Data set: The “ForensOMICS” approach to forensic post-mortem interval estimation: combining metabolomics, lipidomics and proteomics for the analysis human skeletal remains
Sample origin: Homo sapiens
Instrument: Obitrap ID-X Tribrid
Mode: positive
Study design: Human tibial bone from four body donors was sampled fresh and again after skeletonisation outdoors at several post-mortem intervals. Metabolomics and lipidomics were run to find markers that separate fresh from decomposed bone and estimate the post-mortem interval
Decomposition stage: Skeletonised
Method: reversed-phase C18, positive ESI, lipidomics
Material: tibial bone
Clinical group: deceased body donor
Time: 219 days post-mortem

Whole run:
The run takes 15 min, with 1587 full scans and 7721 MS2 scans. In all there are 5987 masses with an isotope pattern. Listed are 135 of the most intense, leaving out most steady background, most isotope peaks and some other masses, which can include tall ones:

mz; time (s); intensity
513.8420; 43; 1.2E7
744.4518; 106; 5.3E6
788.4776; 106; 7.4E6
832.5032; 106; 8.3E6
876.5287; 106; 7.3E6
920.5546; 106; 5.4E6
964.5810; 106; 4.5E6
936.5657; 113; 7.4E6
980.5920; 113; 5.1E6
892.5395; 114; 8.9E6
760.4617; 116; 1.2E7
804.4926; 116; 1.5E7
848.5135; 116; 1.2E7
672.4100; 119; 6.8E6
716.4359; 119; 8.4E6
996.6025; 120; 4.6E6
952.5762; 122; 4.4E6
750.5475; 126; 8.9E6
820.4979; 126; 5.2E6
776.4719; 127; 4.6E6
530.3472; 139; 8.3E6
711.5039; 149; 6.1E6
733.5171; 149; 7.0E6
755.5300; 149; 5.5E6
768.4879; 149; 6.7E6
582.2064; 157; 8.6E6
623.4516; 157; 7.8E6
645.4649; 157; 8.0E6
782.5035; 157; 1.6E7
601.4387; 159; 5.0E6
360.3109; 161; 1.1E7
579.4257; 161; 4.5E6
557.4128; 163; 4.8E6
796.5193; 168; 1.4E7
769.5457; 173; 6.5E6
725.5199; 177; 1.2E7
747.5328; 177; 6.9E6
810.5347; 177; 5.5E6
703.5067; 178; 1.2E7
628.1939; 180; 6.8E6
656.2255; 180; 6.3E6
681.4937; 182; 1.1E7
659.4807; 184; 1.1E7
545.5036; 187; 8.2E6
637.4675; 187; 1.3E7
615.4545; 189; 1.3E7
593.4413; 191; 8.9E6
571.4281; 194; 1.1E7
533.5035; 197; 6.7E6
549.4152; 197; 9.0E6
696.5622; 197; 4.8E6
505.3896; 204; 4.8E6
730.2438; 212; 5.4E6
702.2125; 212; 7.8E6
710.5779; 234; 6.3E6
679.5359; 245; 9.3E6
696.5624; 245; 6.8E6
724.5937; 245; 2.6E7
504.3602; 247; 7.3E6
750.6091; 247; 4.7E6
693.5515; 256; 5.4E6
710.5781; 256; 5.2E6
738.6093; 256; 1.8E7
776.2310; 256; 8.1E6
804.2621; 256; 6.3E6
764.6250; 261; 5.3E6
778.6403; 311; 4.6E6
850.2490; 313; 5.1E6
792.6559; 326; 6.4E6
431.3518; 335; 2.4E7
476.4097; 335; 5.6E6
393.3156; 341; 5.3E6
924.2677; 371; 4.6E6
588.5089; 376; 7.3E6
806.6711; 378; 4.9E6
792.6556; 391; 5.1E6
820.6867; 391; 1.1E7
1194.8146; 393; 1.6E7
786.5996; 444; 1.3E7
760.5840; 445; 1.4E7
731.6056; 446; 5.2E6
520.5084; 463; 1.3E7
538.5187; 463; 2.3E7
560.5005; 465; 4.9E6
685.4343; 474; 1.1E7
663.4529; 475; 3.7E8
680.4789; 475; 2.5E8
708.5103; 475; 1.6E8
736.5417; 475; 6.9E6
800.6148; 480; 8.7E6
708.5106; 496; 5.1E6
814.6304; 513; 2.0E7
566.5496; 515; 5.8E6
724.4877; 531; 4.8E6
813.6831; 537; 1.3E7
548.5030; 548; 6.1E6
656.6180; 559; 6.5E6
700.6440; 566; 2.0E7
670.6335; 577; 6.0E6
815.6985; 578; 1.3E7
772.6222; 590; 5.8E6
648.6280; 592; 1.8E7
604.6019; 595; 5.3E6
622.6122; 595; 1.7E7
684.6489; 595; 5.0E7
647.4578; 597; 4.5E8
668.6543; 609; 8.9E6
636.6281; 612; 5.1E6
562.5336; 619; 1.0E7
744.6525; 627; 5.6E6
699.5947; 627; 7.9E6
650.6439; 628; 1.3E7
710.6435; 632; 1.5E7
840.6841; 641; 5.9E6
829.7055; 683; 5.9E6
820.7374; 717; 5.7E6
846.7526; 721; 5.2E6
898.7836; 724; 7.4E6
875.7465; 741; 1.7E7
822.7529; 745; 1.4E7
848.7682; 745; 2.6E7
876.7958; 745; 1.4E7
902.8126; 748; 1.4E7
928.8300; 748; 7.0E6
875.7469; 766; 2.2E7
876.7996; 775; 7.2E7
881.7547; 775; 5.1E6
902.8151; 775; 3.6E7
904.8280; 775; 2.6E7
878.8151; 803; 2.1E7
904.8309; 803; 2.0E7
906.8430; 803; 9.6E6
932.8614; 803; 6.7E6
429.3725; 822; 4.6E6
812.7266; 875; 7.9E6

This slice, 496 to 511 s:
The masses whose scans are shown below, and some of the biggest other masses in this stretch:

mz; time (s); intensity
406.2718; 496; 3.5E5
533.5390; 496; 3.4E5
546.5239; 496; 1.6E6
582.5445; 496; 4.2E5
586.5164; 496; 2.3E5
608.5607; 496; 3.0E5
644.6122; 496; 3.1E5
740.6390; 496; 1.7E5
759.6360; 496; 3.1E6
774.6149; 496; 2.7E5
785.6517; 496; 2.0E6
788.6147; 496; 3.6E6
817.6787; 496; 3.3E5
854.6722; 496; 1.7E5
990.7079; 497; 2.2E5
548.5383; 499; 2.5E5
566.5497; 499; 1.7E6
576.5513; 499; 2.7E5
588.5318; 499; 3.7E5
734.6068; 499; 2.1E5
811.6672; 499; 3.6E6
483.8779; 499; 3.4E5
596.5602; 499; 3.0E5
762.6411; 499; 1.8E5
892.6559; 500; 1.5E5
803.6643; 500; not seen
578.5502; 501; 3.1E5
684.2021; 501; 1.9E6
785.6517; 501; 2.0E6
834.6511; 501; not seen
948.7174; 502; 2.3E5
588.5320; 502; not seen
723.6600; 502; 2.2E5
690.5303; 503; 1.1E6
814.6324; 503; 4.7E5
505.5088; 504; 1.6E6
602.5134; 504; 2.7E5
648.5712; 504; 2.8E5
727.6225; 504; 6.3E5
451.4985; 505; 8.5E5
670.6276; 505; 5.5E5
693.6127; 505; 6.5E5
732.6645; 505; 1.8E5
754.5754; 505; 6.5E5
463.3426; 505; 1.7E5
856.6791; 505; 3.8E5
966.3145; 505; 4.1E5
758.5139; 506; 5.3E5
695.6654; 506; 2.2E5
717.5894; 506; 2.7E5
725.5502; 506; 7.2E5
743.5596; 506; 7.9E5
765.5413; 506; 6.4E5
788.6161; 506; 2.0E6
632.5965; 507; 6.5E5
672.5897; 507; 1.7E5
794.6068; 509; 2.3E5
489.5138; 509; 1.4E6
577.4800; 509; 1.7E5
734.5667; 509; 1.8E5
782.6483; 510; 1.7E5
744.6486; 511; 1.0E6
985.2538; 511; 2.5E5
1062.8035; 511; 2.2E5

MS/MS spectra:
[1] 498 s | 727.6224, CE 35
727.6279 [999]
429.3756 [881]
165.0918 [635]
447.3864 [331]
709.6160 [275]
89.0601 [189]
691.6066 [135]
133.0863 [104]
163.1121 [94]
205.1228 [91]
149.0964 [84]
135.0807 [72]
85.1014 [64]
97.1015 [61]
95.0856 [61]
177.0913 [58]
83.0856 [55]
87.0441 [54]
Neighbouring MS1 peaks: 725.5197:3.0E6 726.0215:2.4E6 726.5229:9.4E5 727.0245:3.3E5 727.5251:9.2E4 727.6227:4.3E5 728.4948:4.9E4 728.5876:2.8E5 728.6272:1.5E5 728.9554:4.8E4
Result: Low-mass fragments fit 97.1015 C7H13+, 95.0856 C7H11+, 89.0601 C4H9O2+, 85.1014 C6H13+, 83.0856 C6H11+. No formula scored well. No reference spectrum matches. The spectrum may be mixed.

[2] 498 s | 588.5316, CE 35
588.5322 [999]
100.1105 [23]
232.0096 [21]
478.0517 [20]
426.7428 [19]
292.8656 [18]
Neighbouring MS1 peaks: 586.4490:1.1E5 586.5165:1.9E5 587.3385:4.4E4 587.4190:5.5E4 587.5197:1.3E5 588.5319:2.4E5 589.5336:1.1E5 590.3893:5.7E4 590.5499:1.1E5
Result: Ion formula C36H71NNaO3+; adduct and structure open. This ion alone may not settle the call.

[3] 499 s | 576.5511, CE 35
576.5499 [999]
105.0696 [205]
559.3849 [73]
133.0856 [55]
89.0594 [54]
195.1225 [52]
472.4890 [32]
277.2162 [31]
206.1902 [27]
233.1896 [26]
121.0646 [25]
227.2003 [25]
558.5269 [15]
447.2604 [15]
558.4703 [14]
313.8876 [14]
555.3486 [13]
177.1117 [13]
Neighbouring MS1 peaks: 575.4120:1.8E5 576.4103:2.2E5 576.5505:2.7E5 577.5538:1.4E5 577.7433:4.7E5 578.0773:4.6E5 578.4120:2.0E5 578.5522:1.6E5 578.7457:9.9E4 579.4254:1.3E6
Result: Low-mass fragments fit 121.0646 C8H9O+, 105.0696 C8H9+, 89.0594 C4H9O2+. No formula scored well. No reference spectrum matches.

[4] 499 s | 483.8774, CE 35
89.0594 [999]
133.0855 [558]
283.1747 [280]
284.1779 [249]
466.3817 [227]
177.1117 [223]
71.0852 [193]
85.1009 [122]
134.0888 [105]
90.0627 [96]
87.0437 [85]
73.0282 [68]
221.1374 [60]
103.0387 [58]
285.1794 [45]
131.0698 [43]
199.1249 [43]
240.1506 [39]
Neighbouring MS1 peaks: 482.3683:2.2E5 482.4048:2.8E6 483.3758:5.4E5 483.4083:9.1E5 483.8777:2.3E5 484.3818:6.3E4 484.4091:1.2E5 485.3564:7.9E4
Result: Low-mass fragments fit 89.0594 C4H9O2+, 87.0437 C4H7O2+, 85.1009 C6H13+, 73.0282 C3H5O2+, 71.0852 C5H11+. No formula scored well. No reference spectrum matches. The spectrum may be mixed.

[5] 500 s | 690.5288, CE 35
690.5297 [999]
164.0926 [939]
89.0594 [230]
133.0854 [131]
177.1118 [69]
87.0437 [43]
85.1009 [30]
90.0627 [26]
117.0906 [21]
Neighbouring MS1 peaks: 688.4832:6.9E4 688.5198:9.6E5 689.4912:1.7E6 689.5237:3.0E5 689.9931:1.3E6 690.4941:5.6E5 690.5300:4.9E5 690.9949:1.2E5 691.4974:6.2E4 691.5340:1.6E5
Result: Low-mass fragments fit 164.0926 C7H10N5+, 89.0594 C4H9O2+. No formula scored well. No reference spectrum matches. The spectrum may be mixed.

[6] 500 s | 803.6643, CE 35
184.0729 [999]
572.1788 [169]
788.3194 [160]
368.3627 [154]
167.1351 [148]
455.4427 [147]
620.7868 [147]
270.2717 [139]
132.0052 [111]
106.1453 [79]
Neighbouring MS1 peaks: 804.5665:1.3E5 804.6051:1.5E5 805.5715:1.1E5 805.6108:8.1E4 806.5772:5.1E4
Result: Ion formula probably C45H92N2O7P+. A better scan would help confirm this. (p = 0.77)

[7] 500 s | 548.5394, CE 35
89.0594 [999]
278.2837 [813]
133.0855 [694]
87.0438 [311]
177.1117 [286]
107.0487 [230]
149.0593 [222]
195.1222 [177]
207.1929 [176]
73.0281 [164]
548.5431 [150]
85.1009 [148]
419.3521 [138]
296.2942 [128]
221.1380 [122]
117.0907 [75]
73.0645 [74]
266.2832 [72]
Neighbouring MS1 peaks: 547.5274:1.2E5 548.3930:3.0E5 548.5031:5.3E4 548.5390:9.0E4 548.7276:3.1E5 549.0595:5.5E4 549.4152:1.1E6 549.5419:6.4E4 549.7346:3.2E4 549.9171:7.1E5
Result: Ion formula probably C36H70NO2+. (p = 0.55) The spectrum may be mixed.

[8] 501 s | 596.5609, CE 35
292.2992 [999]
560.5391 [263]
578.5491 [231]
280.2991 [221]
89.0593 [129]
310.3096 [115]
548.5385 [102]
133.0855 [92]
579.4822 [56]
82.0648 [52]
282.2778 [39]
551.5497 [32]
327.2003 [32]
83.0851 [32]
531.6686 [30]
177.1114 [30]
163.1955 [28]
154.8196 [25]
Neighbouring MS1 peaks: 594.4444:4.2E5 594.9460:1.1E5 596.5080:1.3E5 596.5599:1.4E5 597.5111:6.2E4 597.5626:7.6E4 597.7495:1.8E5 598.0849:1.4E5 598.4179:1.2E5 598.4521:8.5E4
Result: C37H74NO4+; most likely C37H73NO4 as [M+H]+. No structure assigned. (p = 1.00)

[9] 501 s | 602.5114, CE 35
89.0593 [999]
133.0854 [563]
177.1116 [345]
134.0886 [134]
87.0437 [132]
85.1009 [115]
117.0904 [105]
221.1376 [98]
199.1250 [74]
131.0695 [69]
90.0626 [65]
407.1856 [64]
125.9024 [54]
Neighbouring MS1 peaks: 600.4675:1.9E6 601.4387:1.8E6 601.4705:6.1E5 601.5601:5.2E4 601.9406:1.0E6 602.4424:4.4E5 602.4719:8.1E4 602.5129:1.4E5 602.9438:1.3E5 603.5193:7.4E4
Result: Ion formula probably C36H69NNaO4+. This ion alone may not settle the call. (p = 0.71) The spectrum may be mixed.

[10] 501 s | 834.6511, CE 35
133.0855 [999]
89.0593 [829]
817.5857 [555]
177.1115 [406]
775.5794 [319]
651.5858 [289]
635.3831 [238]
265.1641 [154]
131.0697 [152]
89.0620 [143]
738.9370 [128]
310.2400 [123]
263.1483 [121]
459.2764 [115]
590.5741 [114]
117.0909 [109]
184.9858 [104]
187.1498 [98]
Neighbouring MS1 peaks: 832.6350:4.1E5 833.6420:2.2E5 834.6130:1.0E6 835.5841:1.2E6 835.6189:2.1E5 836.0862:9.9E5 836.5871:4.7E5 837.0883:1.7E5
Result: Ion formula C47H91N2NaO6P+; adduct and structure open. What was isolated is the M+1 isotope of that ion.

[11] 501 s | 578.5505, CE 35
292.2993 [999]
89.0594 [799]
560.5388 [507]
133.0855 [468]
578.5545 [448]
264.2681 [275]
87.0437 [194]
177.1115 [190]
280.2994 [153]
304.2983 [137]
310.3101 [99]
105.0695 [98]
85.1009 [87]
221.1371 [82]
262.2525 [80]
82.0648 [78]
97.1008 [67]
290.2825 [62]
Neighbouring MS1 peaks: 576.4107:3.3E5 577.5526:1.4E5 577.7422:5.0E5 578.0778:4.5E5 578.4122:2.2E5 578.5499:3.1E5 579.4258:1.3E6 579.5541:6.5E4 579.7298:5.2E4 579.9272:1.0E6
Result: Elutes with scan 8, and together they fit one molecule, C37H73NO4, as [M+H]+ there and [M+H-H2O]+ here. So this ion is probably C37H72NO3+.

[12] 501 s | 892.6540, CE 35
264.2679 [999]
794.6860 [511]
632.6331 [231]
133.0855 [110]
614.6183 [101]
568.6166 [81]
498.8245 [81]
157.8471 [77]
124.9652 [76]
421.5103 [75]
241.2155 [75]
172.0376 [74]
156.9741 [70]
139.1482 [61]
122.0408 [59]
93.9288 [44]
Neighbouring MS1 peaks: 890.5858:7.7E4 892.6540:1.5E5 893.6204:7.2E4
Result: C48H94NO11S+; most likely C48H93NO11S as [M+H]+. No structure assigned. (p = 0.92) Class: Sphingolipids.

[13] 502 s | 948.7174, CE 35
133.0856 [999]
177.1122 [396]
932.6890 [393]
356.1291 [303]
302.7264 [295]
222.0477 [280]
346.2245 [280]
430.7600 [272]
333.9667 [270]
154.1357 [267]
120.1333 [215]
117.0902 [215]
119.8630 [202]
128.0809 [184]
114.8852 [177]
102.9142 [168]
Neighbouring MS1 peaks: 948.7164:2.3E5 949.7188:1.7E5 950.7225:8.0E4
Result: Low-mass fragments fit 128.0809 C5H10N3O+. No formula scored well. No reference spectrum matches.

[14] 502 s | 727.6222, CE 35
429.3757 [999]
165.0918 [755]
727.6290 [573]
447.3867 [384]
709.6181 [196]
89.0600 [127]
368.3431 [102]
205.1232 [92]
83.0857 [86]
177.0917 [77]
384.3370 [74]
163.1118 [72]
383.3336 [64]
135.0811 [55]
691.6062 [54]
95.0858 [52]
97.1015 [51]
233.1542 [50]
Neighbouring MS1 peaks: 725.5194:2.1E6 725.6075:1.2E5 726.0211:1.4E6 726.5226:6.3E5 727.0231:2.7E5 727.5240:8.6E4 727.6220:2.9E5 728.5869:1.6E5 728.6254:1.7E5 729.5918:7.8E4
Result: Low-mass fragments fit 163.1118 C11H15O+, 97.1015 C7H13+, 95.0858 C7H11+, 89.0600 C4H9O2+, 83.0857 C6H11+. No formula scored well. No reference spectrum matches. The spectrum may be mixed.

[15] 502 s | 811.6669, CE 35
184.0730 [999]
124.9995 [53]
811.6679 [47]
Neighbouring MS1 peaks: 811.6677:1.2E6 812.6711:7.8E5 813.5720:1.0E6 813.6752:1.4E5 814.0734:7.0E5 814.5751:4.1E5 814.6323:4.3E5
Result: C47H92N2O6P+; most likely C47H91N2O6P as [M+H]+. No structure assigned. (p = 0.88) Class: Sphingolipids.

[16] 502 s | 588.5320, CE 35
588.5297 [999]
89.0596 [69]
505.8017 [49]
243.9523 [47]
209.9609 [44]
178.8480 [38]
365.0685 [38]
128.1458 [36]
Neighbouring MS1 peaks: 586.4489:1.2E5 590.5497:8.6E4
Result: Ion formula probably C36H71NNaO3+. This ion alone may not settle the call.

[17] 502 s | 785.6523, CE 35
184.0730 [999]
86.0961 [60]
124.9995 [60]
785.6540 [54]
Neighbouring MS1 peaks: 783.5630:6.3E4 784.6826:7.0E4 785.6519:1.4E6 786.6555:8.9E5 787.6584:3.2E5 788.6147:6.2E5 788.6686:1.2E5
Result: Lipid SM 40:2;O2 (C45H89N2O6P, [M+H]+); chains and positions are not fixed. (p = 0.97)

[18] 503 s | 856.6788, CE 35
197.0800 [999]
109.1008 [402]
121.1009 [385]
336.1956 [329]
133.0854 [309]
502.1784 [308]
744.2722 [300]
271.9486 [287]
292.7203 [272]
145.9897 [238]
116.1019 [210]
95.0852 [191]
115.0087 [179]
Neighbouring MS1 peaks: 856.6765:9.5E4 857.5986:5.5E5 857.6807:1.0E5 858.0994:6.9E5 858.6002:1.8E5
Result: Low-mass fragments fit 121.1009 C9H13+, 109.1008 C8H13+, 95.0852 C7H11+. No formula scored well. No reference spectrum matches.

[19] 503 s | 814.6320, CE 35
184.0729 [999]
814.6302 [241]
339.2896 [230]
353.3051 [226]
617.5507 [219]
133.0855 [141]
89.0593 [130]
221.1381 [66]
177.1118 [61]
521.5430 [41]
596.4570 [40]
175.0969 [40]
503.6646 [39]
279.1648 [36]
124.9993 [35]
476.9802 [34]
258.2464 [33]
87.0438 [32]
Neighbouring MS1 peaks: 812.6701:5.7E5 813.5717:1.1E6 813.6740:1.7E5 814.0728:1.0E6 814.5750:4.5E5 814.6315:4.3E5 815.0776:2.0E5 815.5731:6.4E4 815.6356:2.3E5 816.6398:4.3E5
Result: Lipid PC 38:2 (C46H88NO8P, [M+H]+); chains and positions are not fixed. A better scan would help confirm this. (p = 0.91) The spectrum may be mixed.

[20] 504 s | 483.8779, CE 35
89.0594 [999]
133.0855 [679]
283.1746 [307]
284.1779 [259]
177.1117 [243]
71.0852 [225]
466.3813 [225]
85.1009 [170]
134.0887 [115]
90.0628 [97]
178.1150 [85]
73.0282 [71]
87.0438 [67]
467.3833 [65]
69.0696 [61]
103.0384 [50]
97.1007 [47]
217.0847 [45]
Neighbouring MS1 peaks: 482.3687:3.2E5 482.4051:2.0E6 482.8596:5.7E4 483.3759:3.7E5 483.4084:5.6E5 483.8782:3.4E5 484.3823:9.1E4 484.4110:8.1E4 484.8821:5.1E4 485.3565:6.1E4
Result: Low-mass fragments fit 89.0594 C4H9O2+, 87.0438 C4H7O2+, 85.1009 C6H13+, 73.0282 C3H5O2+, 71.0852 C5H11+. No formula scored well. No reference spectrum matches. The spectrum may be mixed.

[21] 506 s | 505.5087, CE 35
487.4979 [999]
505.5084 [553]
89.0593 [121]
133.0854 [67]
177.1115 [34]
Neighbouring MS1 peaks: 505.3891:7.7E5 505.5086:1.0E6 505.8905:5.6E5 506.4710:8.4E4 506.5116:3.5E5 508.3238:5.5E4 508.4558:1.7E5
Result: Losses from the precursor: H2O to 487.4979. Ranked ion formulas (unconfirmed): C33H65N2O+ 0.85. The first would be C33H64N2O as [M+H]+. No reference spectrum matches. The spectrum may be mixed.

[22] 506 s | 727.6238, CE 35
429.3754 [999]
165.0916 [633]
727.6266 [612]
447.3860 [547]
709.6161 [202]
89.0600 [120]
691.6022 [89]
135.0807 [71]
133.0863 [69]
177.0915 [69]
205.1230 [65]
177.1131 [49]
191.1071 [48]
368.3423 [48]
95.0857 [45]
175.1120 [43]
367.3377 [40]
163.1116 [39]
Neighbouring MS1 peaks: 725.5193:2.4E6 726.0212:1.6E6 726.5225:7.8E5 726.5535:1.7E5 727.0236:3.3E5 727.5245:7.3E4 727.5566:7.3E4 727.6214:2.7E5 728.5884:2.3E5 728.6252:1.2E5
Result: Ion formula probably C43H84NO7+. What was isolated is the M+1 isotope of that ion. The spectrum may be mixed.

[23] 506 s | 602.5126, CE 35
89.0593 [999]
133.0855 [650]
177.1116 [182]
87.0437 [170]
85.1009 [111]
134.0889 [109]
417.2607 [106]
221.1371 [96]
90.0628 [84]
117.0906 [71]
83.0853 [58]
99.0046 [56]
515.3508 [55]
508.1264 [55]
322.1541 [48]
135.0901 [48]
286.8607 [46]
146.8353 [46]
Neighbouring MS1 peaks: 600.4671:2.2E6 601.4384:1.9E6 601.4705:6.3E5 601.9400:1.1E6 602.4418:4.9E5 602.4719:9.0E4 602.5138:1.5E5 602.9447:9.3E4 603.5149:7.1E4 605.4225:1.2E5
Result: Low-mass fragments fit 117.0906 C6H13O2+, 89.0593 C4H9O2+, 87.0437 C4H7O2+, 85.1009 C6H13+, 83.0853 C6H11+. No formula scored well. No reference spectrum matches. The spectrum may be mixed.

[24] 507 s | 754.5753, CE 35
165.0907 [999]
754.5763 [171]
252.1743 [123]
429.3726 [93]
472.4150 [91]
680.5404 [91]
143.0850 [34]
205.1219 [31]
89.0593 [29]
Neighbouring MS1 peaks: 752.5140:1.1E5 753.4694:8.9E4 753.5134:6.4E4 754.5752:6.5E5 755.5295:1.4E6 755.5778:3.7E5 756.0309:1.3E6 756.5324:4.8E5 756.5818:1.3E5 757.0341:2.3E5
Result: Ranked ion formulas (unconfirmed): C50H76NO4+ 0.61. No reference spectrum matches.

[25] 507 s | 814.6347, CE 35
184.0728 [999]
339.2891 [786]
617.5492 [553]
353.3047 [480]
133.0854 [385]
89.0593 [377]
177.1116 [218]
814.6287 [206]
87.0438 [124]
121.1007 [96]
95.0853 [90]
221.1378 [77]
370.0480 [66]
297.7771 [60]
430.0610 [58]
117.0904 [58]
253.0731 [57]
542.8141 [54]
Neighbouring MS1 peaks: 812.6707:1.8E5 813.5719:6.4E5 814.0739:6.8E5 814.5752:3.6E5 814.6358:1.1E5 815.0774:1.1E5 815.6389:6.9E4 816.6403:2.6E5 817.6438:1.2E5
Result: Probably PC 38:2, C46H88NO8P, as [M+H]+. A better scan would help confirm this. (p = 0.90) The spectrum may be mixed.

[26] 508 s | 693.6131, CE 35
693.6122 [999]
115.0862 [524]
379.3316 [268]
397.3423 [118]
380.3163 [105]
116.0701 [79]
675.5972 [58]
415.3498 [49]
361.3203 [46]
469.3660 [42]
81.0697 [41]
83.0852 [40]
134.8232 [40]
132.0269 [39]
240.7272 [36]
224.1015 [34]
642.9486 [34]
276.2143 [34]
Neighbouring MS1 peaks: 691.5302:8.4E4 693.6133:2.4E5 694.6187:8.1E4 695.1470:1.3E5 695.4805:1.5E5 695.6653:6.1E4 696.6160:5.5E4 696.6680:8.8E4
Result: C42H81N2O5+; most likely C42H80N2O5 as [M+H]+. No structure assigned. (p = 0.90) Class: Carboxylic acids and derivatives.

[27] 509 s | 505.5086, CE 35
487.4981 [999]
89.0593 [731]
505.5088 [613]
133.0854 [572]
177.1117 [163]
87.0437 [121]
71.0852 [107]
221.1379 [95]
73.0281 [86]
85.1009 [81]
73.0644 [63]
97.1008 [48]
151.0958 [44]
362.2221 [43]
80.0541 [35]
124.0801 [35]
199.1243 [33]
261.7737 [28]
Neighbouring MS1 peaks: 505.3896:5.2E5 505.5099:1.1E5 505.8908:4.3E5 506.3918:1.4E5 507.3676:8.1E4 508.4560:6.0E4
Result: Losses from the precursor: H2O to 487.4981. Low-mass fragments fit 89.0593 C4H9O2+, 87.0437 C4H7O2+, 85.1009 C6H13+, 73.0281 C3H5O2+, 71.0852 C5H11+. No formula scored well. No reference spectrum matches. The spectrum may be mixed.

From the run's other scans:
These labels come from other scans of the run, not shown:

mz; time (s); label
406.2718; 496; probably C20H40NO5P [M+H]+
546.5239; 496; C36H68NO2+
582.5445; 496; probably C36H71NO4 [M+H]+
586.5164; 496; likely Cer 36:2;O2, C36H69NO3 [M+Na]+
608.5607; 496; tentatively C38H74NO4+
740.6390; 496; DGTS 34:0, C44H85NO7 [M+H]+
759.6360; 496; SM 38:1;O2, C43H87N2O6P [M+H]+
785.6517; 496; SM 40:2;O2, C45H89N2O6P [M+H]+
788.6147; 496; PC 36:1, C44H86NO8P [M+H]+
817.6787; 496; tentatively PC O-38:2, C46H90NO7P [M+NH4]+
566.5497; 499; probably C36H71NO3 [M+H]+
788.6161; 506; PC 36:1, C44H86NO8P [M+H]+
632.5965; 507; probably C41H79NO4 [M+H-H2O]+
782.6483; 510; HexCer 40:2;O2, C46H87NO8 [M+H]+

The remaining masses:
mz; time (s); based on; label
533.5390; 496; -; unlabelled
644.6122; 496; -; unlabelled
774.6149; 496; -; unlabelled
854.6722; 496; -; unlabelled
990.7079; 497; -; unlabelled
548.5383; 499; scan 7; tentatively C36H70NO2+ (the spectrum may be mixed)
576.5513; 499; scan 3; unlabelled
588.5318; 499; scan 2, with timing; probably [M+Na]+ of the molecule that gives 566.5497 (C36H71NO3)
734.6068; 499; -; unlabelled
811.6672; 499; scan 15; probably C47H91N2O6P [M+H]+
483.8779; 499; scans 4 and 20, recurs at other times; unlabelled (perhaps background, or a peak's tail)
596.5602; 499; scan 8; probably C37H73NO4 [M+H]+
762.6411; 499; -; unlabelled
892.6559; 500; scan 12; probably C48H93NO11S [M+H]+
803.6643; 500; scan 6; tentatively C45H92N2O7P+ (not in the survey scan, so doubtful)
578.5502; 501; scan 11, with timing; probably [M+H-H2O]+ of the molecule that gives 596.5602 (C37H73NO4)
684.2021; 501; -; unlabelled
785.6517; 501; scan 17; SM 40:2;O2, C45H89N2O6P [M+H]+
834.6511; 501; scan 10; perhaps an isotope peak of C47H91N2NaO6P+ (not in the survey scan, so doubtful)
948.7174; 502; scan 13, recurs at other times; unlabelled (perhaps background, or a peak's tail)
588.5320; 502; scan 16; tentatively C36H71NNaO3+ (not in the survey scan, so doubtful)
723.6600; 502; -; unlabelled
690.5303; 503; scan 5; unlabelled
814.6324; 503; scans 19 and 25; likely PC 38:2, C46H88NO8P [M+H]+ (the spectrum may be mixed)
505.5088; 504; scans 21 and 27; unlabelled
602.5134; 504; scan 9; tentatively C36H69NNaO4+ (the spectrum may be mixed)
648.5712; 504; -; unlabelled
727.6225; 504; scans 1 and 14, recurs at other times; unlabelled (perhaps background, or a peak's tail)
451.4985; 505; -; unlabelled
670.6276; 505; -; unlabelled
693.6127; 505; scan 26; probably C42H80N2O5 [M+H]+
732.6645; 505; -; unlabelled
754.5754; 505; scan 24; unlabelled
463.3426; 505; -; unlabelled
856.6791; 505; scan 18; unlabelled
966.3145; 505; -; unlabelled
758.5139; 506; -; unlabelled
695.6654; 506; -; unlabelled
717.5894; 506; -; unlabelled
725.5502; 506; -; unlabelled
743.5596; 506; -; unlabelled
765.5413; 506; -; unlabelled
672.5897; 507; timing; probably [M+Na]+ of the molecule that gives 632.5965 (C41H79NO4)
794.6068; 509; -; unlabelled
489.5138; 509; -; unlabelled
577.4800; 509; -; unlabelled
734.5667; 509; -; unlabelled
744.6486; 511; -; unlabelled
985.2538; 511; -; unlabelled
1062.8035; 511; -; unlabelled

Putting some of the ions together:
- At 499 s, 2 masses probably come from one molecule, C36H71NO3: 566.5497 [M+H]+ and 588.5318 [M+Na]+.
- At 499 s, 2 masses probably come from one molecule, C37H73NO4: 596.5602 [M+H]+ and 578.5502 [M+H-H2O]+.
- At 507 s, 2 masses probably come from one molecule, C41H79NO4: 632.5965 [M+H-H2O]+ and 672.5897 [M+Na]+.